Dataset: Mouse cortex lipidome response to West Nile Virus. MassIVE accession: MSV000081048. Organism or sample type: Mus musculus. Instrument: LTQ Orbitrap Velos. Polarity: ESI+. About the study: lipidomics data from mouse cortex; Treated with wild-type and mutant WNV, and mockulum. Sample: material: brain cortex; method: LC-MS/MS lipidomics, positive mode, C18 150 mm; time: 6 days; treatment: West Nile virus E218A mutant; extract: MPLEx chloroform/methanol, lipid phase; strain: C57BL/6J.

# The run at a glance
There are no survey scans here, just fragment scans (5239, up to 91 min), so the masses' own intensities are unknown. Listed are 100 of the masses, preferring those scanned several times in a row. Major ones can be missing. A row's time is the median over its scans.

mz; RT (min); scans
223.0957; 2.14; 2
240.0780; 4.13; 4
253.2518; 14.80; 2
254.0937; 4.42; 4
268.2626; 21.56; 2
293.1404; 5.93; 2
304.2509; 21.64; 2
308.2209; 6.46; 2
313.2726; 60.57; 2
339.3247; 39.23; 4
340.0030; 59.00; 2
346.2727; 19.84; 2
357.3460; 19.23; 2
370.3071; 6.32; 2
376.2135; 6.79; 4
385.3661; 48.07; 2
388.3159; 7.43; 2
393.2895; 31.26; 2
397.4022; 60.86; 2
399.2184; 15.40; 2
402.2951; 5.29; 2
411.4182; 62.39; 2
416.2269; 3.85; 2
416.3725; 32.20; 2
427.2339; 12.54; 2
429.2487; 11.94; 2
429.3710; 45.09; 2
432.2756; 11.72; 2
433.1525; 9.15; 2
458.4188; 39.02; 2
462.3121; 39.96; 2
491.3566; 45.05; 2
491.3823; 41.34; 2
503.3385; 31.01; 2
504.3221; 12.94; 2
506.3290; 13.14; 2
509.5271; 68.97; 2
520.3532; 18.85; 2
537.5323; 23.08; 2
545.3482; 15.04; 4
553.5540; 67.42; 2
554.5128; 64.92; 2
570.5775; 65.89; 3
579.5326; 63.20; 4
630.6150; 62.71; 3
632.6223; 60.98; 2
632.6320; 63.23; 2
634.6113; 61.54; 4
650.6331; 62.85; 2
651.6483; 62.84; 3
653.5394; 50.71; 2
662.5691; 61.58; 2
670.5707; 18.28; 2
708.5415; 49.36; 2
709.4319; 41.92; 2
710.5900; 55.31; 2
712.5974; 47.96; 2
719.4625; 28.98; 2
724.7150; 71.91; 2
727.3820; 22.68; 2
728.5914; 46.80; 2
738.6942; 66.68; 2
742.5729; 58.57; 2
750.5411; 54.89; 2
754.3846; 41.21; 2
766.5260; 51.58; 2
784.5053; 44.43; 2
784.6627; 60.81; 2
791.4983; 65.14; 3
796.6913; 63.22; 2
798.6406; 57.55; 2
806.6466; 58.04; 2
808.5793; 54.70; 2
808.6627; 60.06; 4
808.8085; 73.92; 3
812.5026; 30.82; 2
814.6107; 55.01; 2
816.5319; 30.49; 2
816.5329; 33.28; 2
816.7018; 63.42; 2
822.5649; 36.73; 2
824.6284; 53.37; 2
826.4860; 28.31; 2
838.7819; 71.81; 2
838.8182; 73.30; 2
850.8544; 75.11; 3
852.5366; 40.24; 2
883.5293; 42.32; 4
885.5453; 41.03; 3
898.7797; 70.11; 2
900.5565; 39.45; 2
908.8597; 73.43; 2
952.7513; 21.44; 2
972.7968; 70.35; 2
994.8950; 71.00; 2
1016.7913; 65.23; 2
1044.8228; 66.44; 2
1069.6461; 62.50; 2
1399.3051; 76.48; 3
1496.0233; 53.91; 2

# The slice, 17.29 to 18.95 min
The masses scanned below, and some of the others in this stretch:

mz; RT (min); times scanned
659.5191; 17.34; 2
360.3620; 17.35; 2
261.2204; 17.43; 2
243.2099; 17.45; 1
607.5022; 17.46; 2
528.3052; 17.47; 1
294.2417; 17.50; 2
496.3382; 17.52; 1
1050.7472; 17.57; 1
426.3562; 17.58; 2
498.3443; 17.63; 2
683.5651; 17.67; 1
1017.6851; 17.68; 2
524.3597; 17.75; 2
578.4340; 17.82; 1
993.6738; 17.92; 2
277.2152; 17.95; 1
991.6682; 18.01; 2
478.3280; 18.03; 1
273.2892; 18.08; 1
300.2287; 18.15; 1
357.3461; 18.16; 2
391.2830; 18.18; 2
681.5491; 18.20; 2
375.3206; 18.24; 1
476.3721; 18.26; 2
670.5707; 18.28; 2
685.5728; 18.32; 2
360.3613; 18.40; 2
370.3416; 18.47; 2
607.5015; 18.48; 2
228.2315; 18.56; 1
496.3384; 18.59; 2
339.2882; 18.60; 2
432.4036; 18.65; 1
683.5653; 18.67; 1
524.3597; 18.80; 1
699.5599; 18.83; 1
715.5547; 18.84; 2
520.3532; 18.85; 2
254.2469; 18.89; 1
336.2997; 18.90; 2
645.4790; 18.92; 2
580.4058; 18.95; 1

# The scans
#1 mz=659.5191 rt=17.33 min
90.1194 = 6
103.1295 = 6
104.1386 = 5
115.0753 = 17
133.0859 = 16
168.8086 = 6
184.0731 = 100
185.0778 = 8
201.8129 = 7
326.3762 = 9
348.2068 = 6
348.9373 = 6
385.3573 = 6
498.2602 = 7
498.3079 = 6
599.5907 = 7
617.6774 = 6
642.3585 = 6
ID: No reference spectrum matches. No confident formula. By mass alone: 133.0859 C6H13O3+, 115.0753 C6H11O2+. Often a marker: 133.0859 (polyethylene glycol unit); isomers are possible.

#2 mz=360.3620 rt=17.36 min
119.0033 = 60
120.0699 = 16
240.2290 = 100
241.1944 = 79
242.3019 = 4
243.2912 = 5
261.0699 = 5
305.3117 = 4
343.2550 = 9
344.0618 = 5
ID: Ion formula C25H46N+; adduct and structure open. A better scan would help confirm this. Much of the strong signal is not assigned to this ion.

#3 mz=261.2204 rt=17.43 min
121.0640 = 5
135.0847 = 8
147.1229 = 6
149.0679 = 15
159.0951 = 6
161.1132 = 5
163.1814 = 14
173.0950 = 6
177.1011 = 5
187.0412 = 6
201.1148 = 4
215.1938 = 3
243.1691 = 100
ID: Ion formula C18H29O+; adduct and structure open. A better scan would help confirm this. Much of the strong signal is not assigned to this ion.

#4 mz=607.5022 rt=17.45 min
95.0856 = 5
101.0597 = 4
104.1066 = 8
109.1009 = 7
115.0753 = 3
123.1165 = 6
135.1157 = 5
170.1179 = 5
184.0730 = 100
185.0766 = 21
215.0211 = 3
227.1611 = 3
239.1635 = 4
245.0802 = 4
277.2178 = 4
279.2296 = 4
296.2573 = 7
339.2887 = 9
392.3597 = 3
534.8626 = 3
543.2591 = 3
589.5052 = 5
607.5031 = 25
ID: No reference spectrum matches. No confident formula. By mass alone: 170.1179 C9H16NO2+, 123.1165 C9H15+, 109.1009 C8H13+, 104.1066 C5H14NO+, 95.0856 C7H11+.

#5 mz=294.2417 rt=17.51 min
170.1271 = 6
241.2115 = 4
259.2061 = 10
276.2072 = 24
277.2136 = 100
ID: Best ion formula, uncertain: C18H32NO2+.

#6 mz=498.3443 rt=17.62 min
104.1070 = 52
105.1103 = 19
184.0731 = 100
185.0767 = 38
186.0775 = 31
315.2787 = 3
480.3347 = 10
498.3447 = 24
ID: Best ion formula, uncertain: C24H51NO7P+. What was isolated is the M+2 isotope of that ion. (p = 0.81)

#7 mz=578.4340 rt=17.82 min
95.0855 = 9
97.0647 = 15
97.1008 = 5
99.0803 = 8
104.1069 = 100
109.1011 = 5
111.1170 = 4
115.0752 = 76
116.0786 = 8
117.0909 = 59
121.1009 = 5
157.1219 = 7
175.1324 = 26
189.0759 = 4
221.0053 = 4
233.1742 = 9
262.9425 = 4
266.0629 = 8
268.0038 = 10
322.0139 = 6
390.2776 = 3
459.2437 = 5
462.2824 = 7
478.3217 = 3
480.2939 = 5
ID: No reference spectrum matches. No confident formula. By mass alone: 121.1009 C9H13+, 117.0909 C6H13O2+, 115.0752 C6H11O2+, 104.1069 C5H14NO+, 99.0803 C6H11O+, 97.1008 C7H13+, 97.0647 C6H9O+, 95.0855 C7H11+. Often a marker: 104.1069 (choline); isomers are possible.

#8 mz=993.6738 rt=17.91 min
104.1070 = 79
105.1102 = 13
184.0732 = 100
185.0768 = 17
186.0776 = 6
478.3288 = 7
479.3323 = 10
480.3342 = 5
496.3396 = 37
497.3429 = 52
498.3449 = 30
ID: Best ion formula, uncertain: C48H101N2O14P2+. What was isolated is the M+2 isotope of that ion. (p = 0.78)

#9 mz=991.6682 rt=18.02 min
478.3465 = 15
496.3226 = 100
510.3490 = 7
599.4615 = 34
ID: Ion formula C48H101N2O14P2+; adduct and structure open. A better scan would help confirm this. (p = 0.96).
Peak formulas, by exact mass:
  599.4615: C33H63N2O7+

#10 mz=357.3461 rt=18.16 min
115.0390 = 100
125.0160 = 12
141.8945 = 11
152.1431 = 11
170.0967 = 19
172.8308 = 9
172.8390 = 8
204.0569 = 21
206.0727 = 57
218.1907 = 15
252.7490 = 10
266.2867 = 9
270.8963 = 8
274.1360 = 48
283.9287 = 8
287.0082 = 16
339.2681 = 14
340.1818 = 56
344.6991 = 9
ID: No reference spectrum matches. No confident formula. By mass alone: 152.1431 C10H18N+, 115.0390 C5H7O3+.

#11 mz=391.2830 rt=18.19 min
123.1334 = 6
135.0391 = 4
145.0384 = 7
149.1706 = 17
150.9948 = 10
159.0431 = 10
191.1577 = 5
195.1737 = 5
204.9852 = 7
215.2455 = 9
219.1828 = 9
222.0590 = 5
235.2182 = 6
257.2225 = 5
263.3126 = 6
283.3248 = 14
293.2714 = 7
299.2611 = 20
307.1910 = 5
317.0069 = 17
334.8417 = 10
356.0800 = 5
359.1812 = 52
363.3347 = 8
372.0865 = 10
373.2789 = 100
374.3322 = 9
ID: Best ion formula, uncertain: C24H39O4+. Much of the strong signal is not assigned to this ion.

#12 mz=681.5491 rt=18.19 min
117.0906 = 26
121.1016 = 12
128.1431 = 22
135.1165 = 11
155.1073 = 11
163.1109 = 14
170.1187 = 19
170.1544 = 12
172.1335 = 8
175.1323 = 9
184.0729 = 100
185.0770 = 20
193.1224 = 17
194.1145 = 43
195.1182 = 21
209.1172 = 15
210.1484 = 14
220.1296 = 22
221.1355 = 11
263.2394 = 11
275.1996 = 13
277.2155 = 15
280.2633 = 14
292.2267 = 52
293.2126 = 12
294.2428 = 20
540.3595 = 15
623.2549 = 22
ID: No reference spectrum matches. No confident formula. By mass alone: 172.1335 C9H18NO2+, 170.1544 C10H20NO+, 155.1073 C9H15O2+, 135.1165 C10H15+, 128.1431 C8H18N+, 121.1016 C9H13+.

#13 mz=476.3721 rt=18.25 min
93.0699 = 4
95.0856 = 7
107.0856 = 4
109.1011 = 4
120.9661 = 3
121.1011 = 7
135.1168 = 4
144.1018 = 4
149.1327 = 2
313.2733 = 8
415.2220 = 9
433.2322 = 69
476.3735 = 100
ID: Best ion formula, uncertain: C29H50NO4+.

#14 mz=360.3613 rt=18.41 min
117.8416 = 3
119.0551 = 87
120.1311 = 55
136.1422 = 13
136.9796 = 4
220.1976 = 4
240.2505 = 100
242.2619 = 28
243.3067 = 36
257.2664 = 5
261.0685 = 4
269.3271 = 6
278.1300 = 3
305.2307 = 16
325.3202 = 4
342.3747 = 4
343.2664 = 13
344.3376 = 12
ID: Best ion formula, uncertain: C25H46N+. Much of the strong signal is not assigned to this ion.

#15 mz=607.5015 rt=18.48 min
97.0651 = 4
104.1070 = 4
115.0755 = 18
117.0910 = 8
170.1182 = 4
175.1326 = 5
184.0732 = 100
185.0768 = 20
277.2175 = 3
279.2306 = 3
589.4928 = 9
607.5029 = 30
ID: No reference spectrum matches. No confident formula. By mass alone: 117.0910 C6H13O2+, 115.0755 C6H11O2+.

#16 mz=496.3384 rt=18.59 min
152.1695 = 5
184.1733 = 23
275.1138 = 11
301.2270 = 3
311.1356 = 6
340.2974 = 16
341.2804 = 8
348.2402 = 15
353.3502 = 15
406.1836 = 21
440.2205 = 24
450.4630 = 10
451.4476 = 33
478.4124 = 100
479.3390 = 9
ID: Best ion formula, uncertain: C24H51NO7P+. A better scan would help confirm this. Much of the strong signal is not assigned to this ion.

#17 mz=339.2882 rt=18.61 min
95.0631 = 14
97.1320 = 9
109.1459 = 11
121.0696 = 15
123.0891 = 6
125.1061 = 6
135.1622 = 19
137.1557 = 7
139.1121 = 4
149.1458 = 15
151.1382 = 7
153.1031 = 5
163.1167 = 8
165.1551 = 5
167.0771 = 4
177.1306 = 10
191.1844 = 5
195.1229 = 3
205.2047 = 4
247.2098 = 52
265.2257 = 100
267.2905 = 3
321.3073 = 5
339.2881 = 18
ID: Ion formula C21H39O3+; adduct and structure open. A better scan would help confirm this. Much of the strong signal is not assigned to this ion.

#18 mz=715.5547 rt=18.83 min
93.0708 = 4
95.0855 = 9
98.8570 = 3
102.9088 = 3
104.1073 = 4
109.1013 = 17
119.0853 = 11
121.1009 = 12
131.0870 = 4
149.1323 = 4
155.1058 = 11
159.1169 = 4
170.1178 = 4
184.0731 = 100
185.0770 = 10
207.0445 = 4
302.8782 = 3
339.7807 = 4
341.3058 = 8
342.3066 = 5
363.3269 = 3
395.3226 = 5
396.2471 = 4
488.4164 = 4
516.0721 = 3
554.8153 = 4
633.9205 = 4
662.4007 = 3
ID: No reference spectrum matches. No confident formula. By mass alone: 121.1009 C9H13+, 119.0853 C9H11+, 109.1013 C8H13+, 95.0855 C7H11+.

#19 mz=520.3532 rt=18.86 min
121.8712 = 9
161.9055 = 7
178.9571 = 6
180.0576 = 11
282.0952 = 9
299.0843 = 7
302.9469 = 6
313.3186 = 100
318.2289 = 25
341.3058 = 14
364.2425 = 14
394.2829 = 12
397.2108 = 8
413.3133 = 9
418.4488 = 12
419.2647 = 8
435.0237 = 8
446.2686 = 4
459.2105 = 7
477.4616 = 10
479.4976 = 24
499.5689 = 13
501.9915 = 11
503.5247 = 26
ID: Best ion formula, uncertain: C30H51NO4P+. A better scan would help confirm this.

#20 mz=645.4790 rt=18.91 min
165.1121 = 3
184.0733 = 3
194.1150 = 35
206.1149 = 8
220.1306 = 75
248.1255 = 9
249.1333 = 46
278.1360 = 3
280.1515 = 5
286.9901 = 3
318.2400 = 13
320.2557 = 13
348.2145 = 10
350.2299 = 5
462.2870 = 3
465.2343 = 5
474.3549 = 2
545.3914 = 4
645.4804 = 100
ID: Likely formula C36H66N2O6 ([M+Na]+, ion C36H66N2NaO6+). (p = 0.78).
Peak formulas, by exact mass:
  645.4804: precursor
  545.3914: C30H54N2NaO5+
  350.2299: C18H33NNaO4+
  348.2145: C18H31NNaO4+
  320.2557: C18H35NNaO2+
  318.2400: C18H33NNaO2+
  280.1515: C13H23NNaO4+
  278.1360: C13H21NNaO4+
  249.1333: C11H21O6+
  248.1255: C12H19NNaO3+
  220.1306: C11H19NNaO2+
  206.1149: C10H17NNaO2+
  194.1150: C9H17NNaO2+
  165.1121: C7H17O4+

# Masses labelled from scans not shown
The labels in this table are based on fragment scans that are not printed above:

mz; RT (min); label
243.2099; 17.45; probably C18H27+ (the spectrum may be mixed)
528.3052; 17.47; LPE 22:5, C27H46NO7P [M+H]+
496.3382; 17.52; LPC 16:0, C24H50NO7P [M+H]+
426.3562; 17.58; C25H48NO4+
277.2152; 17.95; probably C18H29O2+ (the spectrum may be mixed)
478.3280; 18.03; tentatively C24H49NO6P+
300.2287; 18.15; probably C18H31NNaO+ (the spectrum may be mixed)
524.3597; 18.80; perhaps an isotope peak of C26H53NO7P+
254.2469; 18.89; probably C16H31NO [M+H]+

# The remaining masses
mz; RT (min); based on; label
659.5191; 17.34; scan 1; not assigned
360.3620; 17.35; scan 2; probably C25H46N+ (the spectrum may be mixed)
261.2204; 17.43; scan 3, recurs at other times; probably C18H29O+ (the spectrum may be mixed) (perhaps background, or a peak's tail)
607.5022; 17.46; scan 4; not assigned
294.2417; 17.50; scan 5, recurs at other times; tentatively C18H32NO2+ (perhaps background, or a peak's tail)
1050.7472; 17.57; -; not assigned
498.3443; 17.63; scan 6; perhaps an isotope peak of C24H51NO7P+
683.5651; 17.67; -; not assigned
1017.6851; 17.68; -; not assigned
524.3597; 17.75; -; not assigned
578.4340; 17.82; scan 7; not assigned
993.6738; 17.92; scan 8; perhaps an isotope peak of C48H101N2O14P2+
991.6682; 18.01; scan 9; probably C48H101N2O14P2+
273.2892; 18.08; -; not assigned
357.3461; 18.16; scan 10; not assigned
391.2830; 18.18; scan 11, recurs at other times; tentatively C24H39O4+ (the spectrum may be mixed) (perhaps background, or a peak's tail)
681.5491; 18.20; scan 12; not assigned
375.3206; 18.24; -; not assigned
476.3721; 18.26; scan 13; tentatively C29H50NO4+
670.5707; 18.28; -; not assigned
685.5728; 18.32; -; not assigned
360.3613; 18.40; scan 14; tentatively C25H46N+ (the spectrum may be mixed)
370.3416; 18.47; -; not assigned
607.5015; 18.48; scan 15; not assigned
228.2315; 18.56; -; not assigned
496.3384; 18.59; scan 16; tentatively C24H51NO7P+ (the spectrum may be mixed)
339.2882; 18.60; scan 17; probably C21H39O3+ (the spectrum may be mixed)
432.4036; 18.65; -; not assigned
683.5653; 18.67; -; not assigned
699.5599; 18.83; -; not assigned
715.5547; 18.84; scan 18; not assigned
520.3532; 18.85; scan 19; tentatively C30H51NO4P+
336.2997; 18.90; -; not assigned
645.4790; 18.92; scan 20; probably C36H66N2O6 [M+Na]+
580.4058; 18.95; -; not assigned